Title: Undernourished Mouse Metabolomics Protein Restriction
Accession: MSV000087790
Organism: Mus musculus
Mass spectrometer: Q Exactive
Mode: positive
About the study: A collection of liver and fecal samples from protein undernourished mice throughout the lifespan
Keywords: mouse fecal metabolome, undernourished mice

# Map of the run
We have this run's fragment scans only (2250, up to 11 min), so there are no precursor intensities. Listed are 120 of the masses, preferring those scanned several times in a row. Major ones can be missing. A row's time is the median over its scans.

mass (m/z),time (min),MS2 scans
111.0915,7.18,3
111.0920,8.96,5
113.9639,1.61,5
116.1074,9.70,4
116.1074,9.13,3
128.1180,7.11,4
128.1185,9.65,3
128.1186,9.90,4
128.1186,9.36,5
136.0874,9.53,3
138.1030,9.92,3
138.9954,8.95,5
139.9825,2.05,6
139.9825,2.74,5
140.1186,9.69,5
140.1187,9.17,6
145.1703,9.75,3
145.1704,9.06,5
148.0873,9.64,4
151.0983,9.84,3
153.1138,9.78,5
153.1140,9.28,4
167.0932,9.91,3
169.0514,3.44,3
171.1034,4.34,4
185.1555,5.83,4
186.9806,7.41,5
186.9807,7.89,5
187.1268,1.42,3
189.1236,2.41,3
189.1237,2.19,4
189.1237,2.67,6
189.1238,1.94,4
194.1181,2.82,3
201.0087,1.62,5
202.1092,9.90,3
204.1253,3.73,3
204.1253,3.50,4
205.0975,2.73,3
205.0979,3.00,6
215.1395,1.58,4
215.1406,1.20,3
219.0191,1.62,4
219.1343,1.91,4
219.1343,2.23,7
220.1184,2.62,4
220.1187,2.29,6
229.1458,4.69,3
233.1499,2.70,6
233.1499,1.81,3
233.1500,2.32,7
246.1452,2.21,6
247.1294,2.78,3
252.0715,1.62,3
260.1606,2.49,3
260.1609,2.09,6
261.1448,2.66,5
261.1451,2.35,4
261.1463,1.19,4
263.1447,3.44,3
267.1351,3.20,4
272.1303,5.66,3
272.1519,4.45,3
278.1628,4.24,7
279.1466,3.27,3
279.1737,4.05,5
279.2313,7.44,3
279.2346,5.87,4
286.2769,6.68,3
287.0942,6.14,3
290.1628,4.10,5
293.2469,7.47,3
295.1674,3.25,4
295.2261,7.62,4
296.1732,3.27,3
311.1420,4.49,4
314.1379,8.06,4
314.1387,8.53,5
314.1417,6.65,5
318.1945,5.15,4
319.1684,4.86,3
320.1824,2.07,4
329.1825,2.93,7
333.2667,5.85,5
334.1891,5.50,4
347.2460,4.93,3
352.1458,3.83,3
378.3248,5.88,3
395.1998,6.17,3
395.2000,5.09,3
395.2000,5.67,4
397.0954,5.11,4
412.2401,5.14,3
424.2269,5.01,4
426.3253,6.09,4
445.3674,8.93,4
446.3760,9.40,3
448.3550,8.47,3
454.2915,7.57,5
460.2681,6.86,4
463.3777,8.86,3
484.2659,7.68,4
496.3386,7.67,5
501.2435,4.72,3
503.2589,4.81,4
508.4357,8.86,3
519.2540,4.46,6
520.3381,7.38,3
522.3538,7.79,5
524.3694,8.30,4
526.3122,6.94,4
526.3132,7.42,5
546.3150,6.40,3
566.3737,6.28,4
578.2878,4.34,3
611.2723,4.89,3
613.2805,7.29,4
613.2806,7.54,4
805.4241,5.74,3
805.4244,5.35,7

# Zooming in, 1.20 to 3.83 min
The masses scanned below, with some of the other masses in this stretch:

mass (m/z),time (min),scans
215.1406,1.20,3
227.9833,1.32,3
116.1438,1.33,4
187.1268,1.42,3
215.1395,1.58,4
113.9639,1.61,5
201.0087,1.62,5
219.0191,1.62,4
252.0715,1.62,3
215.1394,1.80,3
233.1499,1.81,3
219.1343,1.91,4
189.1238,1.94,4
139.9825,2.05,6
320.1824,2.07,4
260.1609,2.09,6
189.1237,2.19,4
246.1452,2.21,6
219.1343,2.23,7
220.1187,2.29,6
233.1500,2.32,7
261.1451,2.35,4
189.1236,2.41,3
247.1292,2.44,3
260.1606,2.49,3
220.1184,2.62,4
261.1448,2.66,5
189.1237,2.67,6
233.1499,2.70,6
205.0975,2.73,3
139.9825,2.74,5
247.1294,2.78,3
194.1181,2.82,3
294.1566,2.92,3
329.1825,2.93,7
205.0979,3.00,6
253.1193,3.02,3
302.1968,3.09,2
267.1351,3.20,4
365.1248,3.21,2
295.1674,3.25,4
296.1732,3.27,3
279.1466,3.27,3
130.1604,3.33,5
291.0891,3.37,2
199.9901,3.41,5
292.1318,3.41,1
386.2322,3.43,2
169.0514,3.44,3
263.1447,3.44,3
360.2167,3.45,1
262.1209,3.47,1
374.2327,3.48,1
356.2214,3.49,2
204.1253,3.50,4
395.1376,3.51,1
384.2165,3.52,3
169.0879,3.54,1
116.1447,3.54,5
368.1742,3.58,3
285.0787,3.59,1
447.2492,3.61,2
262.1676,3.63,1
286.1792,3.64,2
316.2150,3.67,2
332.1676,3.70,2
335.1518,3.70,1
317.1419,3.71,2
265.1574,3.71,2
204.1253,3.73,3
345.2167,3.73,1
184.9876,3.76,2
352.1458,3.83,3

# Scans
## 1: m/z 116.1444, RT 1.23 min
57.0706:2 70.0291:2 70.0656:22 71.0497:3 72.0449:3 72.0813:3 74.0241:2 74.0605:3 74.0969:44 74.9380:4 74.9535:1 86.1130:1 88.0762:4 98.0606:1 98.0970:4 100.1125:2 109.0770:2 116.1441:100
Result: Best ion formula, uncertain: C7H18N+. (p = 0.56). Class: Organonitrogen compounds.
Possible structures for C7H17N [M+H]+ (probability): hexan-2-yl(methanidyl)azanium, [CH2-][NH2+]C(C)CCCC (0.04); CCCN(CC)CC (0.04); N-methyl-N-propan-2-ylpropan-1-amine, CCCN(C)C(C)C (0.03); not listed (0.89)
Annotated peaks: 116.1441: C7H18N+ (precursor); 74.0969: C4H12N+; 72.0813: C4H10N+

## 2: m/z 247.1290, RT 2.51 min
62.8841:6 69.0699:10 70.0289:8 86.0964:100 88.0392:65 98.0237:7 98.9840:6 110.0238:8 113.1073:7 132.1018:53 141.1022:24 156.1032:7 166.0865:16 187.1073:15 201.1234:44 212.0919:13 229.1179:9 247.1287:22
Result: Tentatively aspartylleucine, CC(C)CC(NC(=O)C(N)CC(=O)O)C(=O)O or a related isomer (C10H18N2O5, [M+H]+). (p = 0.66). Class: Carboxylic acids and derivatives.
Annotated peaks: 247.1287: C10H19N2O5+ (precursor); 229.1179: C10H17N2O4+; 212.0919: C10H14NO4+; 201.1234: C9H17N2O3+; 187.1073: C8H15N2O3+; 166.0865: C9H12NO2+; 156.1032: C8H14NO2+; 141.1022: C7H13N2O+; 132.1018: C6H14NO2+; 113.1073: C6H13N2+; 110.0238: C5H4NO2+; 98.0237: C4H4NO2+; 88.0392: C3H6NO2+; 86.0964: C5H12N+; 70.0289: C3H4NO+; 69.0699: C5H9+

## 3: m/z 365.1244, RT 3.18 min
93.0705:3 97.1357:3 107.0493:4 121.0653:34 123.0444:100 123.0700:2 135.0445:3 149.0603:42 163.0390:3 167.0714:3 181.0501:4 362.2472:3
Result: Best ion formula, uncertain: C18H21O8+. This ion alone may not settle the call. (p = 0.52).
Annotated peaks: 181.0501: C9H9O4+; 149.0603: C9H9O2+; 123.0444: C7H7O2+; 121.0653: C8H9O+

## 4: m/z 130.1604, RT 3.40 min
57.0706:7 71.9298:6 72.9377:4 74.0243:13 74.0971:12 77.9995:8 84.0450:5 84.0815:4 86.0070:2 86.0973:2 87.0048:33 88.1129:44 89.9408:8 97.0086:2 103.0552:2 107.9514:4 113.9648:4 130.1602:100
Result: Best ion formula, uncertain: C8H20N+. A better scan would help confirm this.

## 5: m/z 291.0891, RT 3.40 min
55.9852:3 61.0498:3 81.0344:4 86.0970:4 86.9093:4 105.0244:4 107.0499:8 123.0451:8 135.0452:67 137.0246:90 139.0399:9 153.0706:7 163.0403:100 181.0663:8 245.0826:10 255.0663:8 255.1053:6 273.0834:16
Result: Likely formula C15H14O6 ([M+H]+, ion C15H15O6+). A better scan would help confirm this. (p = 0.83).
Annotated peaks: 255.0663: C15H11O4+; 245.0826: C14H13O4+; 181.0663: C13H9O+; 163.0403: C9H7O3+; 153.0706: C12H9+; 139.0399: C7H7O3+; 137.0246: C7H5O3+; 135.0452: C8H7O2+; 123.0451: C7H7O2+; 107.0499: C7H7O+; 81.0344: C5H5O+

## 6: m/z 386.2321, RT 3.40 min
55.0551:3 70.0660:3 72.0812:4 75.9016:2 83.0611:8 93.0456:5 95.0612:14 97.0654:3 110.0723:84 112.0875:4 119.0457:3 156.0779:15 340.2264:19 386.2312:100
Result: Best ion formula, uncertain: C18H32N3O6+. A better scan would help confirm this. (p = 0.78).
Annotated peaks: 386.2312: C18H32N3O6+ (precursor); 340.2264: C17H30N3O4+; 156.0779: C6H10N3O2+; 112.0875: C5H10N3+; 110.0723: C5H8N3+; 95.0612: C5H7N2+; 93.0456: C5H5N2+; 83.0611: C4H7N2+; 72.0812: C4H10N+; 70.0660: C4H8N+

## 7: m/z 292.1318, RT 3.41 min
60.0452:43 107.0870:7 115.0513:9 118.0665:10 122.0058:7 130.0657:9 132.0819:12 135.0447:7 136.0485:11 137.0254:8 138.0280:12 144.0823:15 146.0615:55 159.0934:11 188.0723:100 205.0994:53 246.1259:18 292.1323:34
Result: Likely NC(CO)C(=O)NC(Cc1c[nH]c2ccccc12)C(=O)O or a close isomer (C14H17N3O4, [M+H]+). (p = 0.72). Class: Carboxylic acids and derivatives.
Annotated peaks: 292.1323: C14H18N3O4+ (precursor); 246.1259: C13H16N3O2+; 205.0994: C11H13N2O2+; 188.0723: C11H10NO2+; 159.0934: C10H11N2+; 146.0615: C9H8NO+; 144.0823: C10H10N+; 135.0447: C8H7O2+; 132.0819: C9H10N+; 130.0657: C9H8N+; 118.0665: C8H8N+; 115.0513: C4H7N2O2+; 107.0870: C8H11+; 60.0452: C2H6NO+

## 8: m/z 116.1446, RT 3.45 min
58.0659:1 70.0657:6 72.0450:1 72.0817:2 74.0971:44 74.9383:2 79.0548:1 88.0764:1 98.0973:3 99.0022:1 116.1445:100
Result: Likely formula C7H17N ([M+H]+, ion C7H18N+). (p = 0.90). Class: Organonitrogen compounds. A better scan would help confirm this.
Possible structures for C7H17N [M+H]+ (probability): N,N-diethylpropan-2-amine, CCN(CC)C(C)C (0.09); CCCN(CC)CC (0.06); not listed (0.85)
Annotated peaks: 116.1445: C7H18N+ (precursor); 74.0971: C4H12N+; 72.0817: C4H10N+

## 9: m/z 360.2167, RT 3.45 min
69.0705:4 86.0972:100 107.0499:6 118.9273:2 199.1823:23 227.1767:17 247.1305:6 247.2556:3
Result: Likely formula C16H29N3O6 ([M+H]+, ion C16H30N3O6+). (p = 0.99).
Possible structures for C16H29N3O6 [M+H]+ (probability): Ile-Ile-Asp, CCC(C)C(N)C(=O)NC(C(=O)NC(CC(=O)O)C(=O)O)C(C)CC (0.11); Ile-Leu-Asp, CCC(C)C(N)C(=O)NC(CC(C)C)C(=O)NC(CC(=O)O)C(=O)O (0.09); Leu-Ile-Asp, CCC(C)C(NC(=O)C(N)CC(C)C)C(=O)NC(CC(=O)O)C(=O)O (0.08); Leu-Leu-Asp, CC(C)CC(N)C(=O)NC(CC(C)C)C(=O)NC(CC(=O)O)C(=O)O (0.06); not listed (0.66)
Annotated peaks: 227.1767: C12H23N2O2+; 199.1823: C11H23N2O+; 107.0499: C7H7O+; 86.0972: C5H12N+

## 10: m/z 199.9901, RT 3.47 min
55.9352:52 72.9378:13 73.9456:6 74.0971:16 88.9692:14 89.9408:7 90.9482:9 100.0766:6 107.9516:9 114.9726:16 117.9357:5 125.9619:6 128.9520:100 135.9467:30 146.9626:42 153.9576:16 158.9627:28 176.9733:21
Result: Reads as inorganic or metal-containing ion. (p = 0.80)

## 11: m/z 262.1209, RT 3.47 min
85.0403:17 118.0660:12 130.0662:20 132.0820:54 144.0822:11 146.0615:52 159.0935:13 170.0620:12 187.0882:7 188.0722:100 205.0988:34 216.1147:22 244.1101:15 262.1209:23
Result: Best ion formula, uncertain: C10H20N3O3S+. (p = 0.73).
Annotated peaks: 262.1209: C10H20N3O3S+ (precursor); 244.1101: C10H18N3O2S+; 216.1147: C9H18N3OS+; 205.0988: C8H17N2O2S+; 188.0722: C8H14NO2S+; 187.0882: C8H15N2OS+; 170.0620: C8H12NOS+; 146.0615: C9H8NO+; 144.0822: C10H10N+; 132.0820: C9H10N+; 130.0662: C9H8N+; 118.0660: C8H8N+; 85.0403: C3H5N2O+

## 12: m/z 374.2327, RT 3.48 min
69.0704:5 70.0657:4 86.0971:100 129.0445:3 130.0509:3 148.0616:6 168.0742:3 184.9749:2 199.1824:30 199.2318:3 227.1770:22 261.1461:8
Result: Best ion formula, uncertain: C17H32N3O6+. A better scan would help confirm this. (p = 0.68).
Possible structures for C17H31N3O6 [M+H]+ (probability): Ile-Ile-Glu, CCC(C)C(N)C(=O)NC(C(=O)NC(CCC(=O)O)C(=O)O)C(C)CC (0.10); Leu-Leu-Glu, CC(C)CC(N)C(=O)NC(CC(C)C)C(=O)NC(CCC(=O)O)C(=O)O (0.07); Ile-Leu-Glu, CCC(C)C(N)C(=O)NC(CC(C)C)C(=O)NC(CCC(=O)O)C(=O)O (0.04); Leu-Ile-Glu, CCC(C)C(NC(=O)C(N)CC(C)C)C(=O)NC(CCC(=O)O)C(=O)O (0.03); not listed (0.76)
Annotated peaks: 227.1770: C12H23N2O2+; 199.1824: C11H23N2O+; 148.0616: C5H10NO4+; 86.0971: C5H12N+; 69.0704: C5H9+

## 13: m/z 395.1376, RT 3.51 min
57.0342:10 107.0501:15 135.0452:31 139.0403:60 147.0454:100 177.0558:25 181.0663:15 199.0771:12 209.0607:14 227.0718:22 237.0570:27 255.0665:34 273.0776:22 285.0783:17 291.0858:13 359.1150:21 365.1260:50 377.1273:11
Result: Best ion formula, uncertain: C19H23O9+. (p = 0.69).
Annotated peaks: 377.1273: C19H21O8+; 365.1260: C18H21O8+; 359.1150: C19H19O7+; 291.0858: C15H15O6+; 285.0783: C16H13O5+; 273.0776: C15H13O5+; 227.0718: C14H11O3+; 209.0607: C14H9O2+; 199.0771: C13H11O2+; 181.0663: C13H9O+; 177.0558: C10H9O3+; 147.0454: C9H7O2+; 139.0403: C7H7O3+; 135.0452: C8H7O2+; 107.0501: C7H7O+; 57.0342: C3H5O+

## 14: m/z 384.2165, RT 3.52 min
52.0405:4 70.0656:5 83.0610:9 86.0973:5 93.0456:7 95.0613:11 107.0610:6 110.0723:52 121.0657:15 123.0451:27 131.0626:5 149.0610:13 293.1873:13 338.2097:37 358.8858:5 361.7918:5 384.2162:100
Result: Best ion formula, uncertain: C18H30N3O6+. A better scan would help confirm this. (p = 0.68).
Annotated peaks: 384.2162: C18H30N3O6+ (precursor); 338.2097: C17H28N3O4+; 293.1873: C16H25N2O3+; 149.0610: C9H9O2+; 123.0451: C7H7O2+; 121.0657: C8H9O+; 110.0723: C5H8N3+; 107.0610: C6H7N2+; 95.0613: C5H7N2+; 93.0456: C5H5N2+; 86.0973: C5H12N+; 83.0610: C4H7N2+; 70.0656: C4H8N+

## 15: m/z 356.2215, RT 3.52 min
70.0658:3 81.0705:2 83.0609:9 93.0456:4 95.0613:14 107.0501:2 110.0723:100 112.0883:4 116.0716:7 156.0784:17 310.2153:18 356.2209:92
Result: Likely formula C17H29N3O5 ([M+H]+, ion C17H30N3O5+). (p = 0.73). Class: Carboxylic acids and derivatives. A better scan would help confirm this.
Annotated peaks: 356.2209: C17H30N3O5+ (precursor); 310.2153: C16H28N3O3+; 116.0716: C5H10NO2+; 110.0723: C5H8N3+; 95.0613: C5H7N2+; 93.0456: C5H5N2+; 83.0609: C4H7N2+

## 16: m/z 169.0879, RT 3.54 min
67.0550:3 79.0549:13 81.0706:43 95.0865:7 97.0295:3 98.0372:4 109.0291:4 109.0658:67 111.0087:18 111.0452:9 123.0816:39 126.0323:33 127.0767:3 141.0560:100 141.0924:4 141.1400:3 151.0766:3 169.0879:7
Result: Likely formula C9H12O3 ([M+H]+, ion C9H13O3+). (p = 0.87).
Annotated peaks: 169.0879: C9H13O3+ (precursor); 141.0560: C7H9O3+; 123.0816: C8H11O+; 111.0452: C6H7O2+; 111.0087: C5H3O3+; 109.0658: C7H9O+; 95.0865: C7H11+; 81.0706: C6H9+; 79.0549: C6H7+

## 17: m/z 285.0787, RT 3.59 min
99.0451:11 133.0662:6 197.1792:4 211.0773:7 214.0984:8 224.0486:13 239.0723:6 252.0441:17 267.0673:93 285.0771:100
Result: Likely formula C16H12O5 ([M+H]+, ion C16H13O5+). A better scan would help confirm this. (p = 0.73).
Annotated peaks: 285.0771: C16H13O5+ (precursor); 267.0673: C16H11O4+; 239.0723: C15H11O3+; 211.0773: C14H11O2+; 133.0662: C9H9O+; 99.0451: C5H7O2+

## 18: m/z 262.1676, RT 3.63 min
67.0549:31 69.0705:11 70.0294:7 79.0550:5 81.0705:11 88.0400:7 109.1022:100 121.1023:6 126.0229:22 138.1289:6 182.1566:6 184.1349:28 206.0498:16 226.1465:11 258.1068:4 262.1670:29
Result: Best ion formula, uncertain: C12H24NO5+. A better scan would help confirm this. (p = 0.59).
Annotated peaks: 262.1670: C12H24NO5+ (precursor); 226.1465: C12H20NO3+; 184.1349: C10H18NO2+; 138.1289: C9H16N+; 121.1023: C9H13+; 109.1022: C8H13+; 88.0400: C3H6NO2+; 81.0705: C6H9+; 79.0550: C6H7+; 70.0294: C3H4NO+; 69.0705: C5H9+; 67.0549: C5H7+

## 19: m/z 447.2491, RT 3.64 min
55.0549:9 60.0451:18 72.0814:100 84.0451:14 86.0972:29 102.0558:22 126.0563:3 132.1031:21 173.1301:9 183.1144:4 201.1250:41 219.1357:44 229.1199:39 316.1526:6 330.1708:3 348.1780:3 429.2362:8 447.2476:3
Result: Likely formula C19H34N4O8 ([M+H]+, ion C19H35N4O8+). A better scan would help confirm this. (p = 0.71).
Annotated peaks: 447.2476: C19H35N4O8+ (precursor); 429.2362: C19H33N4O7+; 229.1199: C10H17N2O4+; 201.1250: C9H17N2O3+; 183.1144: C9H15N2O2+; 173.1301: C8H17N2O2+; 132.1031: C6H14NO2+; 102.0558: C4H8NO2+; 86.0972: C5H12N+; 84.0451: C4H6NO+; 72.0814: C4H10N+; 60.0451: C2H6NO+; 55.0549: C4H7+

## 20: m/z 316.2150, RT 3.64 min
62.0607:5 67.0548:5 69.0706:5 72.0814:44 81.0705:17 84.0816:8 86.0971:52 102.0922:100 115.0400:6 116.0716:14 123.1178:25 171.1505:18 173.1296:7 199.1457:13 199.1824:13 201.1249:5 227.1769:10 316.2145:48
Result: Best ion formula, uncertain: C16H30NO5+. A better scan would help confirm this. (p = 0.83).
Annotated peaks: 316.2145: C16H30NO5+ (precursor); 123.1178: C9H15+; 116.0716: C5H10NO2+; 115.0400: C5H7O3+; 102.0922: C5H12NO+; 86.0971: C5H12N+; 84.0816: C5H10N+; 81.0705: C6H9+; 72.0814: C4H10N+; 69.0706: C5H9+; 67.0548: C5H7+; 62.0607: C2H8NO+

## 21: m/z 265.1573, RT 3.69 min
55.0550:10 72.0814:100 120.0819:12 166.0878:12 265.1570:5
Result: Best ion formula, uncertain: C11H25N2O3S+. (p = 0.57).
Annotated peaks: 265.1570: C11H25N2O3S+ (precursor); 120.0819: C8H10N+; 72.0814: C4H10N+; 55.0550: C4H7+

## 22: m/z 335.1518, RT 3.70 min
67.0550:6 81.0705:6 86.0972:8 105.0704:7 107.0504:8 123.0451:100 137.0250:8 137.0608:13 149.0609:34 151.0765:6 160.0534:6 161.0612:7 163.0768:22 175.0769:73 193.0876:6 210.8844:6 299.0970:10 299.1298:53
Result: Likely formula C18H22O6 ([M+H]+, ion C18H23O6+). A better scan would help confirm this. (p = 0.86).
Annotated peaks: 299.1298: C18H19O4+; 193.0876: C11H13O3+; 175.0769: C11H11O2+; 163.0768: C10H11O2+; 161.0612: C10H9O2+; 151.0765: C9H11O2+; 149.0609: C9H9O2+; 137.0608: C8H9O2+; 137.0250: C7H5O3+; 123.0451: C7H7O2+; 107.0504: C7H7O+; 105.0704: C8H9+; 81.0705: C6H9+; 67.0550: C5H7+

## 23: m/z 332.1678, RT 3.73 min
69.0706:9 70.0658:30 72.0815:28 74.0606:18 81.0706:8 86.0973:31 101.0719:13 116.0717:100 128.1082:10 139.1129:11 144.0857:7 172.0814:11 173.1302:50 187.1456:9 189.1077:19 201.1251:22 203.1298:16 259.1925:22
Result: Likely formula C14H25N3O4S ([M+H]+, ion C14H26N3O4S+). A better scan would help confirm this. (p = 0.74).
Possible structures for C14H25N3O4S [M+H]+ (probability): Cys-Ile-Pro, CCC(C)C(NC(=O)C(N)CS)C(=O)N1CCCC1C(=O)O (0.20); not listed (0.80)
Annotated peaks: 203.1298: C10H19O4+; 201.1251: C9H17N2O3+; 189.1077: C8H17N2OS+; 187.1456: C9H19N2O2+; 173.1302: C8H17N2O2+; 172.0814: C8H14NOS+; 144.0857: C7H14NS+; 139.1129: C9H15O+; 128.1082: C7H14NO+; 116.0717: C5H10NO2+; 101.0719: C4H9N2O+; 86.0973: C5H12N+; 81.0706: C6H9+; 74.0606: C3H8NO+; 72.0815: C4H10N+; 70.0658: C4H8N+; 69.0706: C5H9+

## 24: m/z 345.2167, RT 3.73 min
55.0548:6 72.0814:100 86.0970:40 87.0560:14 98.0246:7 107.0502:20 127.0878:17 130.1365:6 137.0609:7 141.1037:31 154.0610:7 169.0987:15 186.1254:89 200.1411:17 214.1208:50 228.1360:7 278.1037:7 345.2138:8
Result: Likely formula C15H28N4O5 ([M+H]+, ion C15H29N4O5+). A better scan would help confirm this. (p = 0.86).
Possible structures for C15H28N4O5 [M+H]+ (probability): Val-Asn-Ile, CCC(C)C(NC(=O)C(CC(N)=O)NC(=O)C(N)C(C)C)C(=O)O (0.14); Val-Asn-Leu, CC(C)CC(NC(=O)C(CC(N)=O)NC(=O)C(N)C(C)C)C(=O)O (0.12); not listed (0.74)
Annotated peaks: 345.2138: C15H29N4O5+ (precursor); 228.1360: C10H18N3O3+; 169.0987: C8H13N2O2+; 154.0610: C6H8N3O2+; 141.1037: C7H13N2O+; 137.0609: C8H9O2+; 127.0878: C6H11N2O+; 107.0502: C7H7O+; 98.0246: C4H4NO2+; 87.0560: C3H7N2O+; 86.0970: C5H12N+; 72.0814: C4H10N+; 55.0548: C4H7+

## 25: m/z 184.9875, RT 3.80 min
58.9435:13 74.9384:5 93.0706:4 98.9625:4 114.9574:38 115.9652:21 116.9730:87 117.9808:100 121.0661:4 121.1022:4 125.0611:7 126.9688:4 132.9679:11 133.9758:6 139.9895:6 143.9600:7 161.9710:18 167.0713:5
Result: Reads as inorganic or metal-containing ion. (p = 0.80)

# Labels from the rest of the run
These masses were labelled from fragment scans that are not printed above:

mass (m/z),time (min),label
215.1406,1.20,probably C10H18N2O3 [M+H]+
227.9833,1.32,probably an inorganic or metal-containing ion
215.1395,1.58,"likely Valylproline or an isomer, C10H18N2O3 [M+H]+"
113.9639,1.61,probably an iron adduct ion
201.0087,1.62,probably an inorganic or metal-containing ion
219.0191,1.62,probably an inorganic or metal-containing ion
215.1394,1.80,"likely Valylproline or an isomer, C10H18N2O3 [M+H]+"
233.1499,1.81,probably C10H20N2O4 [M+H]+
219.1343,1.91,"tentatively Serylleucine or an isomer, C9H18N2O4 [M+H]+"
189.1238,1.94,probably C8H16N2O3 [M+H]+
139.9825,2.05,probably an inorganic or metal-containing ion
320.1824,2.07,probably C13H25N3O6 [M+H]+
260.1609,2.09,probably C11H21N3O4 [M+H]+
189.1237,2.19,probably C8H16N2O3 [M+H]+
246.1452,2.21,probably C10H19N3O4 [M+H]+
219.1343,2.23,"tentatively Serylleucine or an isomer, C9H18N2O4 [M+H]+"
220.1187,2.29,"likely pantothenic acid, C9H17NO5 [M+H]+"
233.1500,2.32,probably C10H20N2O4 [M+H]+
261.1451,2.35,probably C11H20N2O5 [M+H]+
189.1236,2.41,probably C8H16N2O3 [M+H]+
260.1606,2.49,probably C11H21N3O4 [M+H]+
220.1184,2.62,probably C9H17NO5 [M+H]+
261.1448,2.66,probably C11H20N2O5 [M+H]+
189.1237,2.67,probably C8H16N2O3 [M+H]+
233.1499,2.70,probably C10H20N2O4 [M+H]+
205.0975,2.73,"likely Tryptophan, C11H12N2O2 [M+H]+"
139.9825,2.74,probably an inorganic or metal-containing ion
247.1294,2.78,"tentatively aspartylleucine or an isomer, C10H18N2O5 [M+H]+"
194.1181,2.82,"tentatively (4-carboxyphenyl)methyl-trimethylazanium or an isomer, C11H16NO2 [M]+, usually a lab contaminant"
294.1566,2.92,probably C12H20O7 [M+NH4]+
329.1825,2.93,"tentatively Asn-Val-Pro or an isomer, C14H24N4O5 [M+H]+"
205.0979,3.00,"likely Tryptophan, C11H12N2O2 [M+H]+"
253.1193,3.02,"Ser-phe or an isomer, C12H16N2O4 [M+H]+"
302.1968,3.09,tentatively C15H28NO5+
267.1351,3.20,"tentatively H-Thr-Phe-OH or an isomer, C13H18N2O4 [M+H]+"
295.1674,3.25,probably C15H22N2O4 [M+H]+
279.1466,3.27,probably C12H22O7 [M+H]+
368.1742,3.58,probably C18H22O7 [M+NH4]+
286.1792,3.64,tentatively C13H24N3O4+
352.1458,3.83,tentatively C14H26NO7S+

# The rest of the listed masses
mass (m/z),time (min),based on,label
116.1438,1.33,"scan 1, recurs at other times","tentatively C7H18N+ (perhaps background, or a peak's tail)"
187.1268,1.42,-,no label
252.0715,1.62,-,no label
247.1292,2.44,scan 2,"tentatively aspartylleucine or an isomer, C10H18N2O5 [M+H]+"
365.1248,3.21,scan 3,tentatively C18H21O8+
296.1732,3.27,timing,probably [M+NH4]+ of the molecule that gives 279.1466 (C12H22O7)
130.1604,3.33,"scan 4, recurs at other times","tentatively C8H20N+ (perhaps background, or a peak's tail)"
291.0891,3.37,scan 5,probably C15H14O6 [M+H]+
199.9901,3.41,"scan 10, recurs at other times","probably an inorganic or metal-containing ion (perhaps background, or a peak's tail)"
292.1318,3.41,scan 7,"likely NC(CO)C(=O)NC(Cc1c[nH]c2ccccc12)C(=O)O or an isomer, C14H17N3O4 [M+H]+"
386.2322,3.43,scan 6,tentatively C18H32N3O6+
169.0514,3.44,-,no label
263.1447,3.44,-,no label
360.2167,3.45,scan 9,probably C16H29N3O6 [M+H]+
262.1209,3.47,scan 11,tentatively C10H20N3O3S+
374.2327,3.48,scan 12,tentatively C17H32N3O6+
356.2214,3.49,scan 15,probably C17H29N3O5 [M+H]+
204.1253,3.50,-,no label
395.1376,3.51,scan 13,tentatively C19H23O9+
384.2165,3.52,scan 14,tentatively C18H30N3O6+
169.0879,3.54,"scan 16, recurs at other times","probably C9H12O3 [M+H]+ (perhaps background, or a peak's tail)"
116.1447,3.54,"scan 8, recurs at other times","probably C7H17N [M+H]+ (perhaps background, or a peak's tail)"
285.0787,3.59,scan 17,probably C16H12O5 [M+H]+
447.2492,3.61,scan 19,probably C19H34N4O8 [M+H]+
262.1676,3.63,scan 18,tentatively C12H24NO5+
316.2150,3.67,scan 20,tentatively C16H30NO5+
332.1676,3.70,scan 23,probably C14H25N3O4S [M+H]+
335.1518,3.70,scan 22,probably C18H22O6 [M+H]+
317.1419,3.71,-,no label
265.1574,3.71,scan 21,tentatively C11H25N2O3S+
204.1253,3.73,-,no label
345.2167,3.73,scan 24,probably C15H28N4O5 [M+H]+
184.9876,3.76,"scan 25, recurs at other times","probably an inorganic or metal-containing ion (perhaps background, or a peak's tail)"

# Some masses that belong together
- At 3.27 min, 2 masses probably come from one molecule, C12H22O7: 279.1466 [M+H]+ and 296.1732 [M+NH4]+.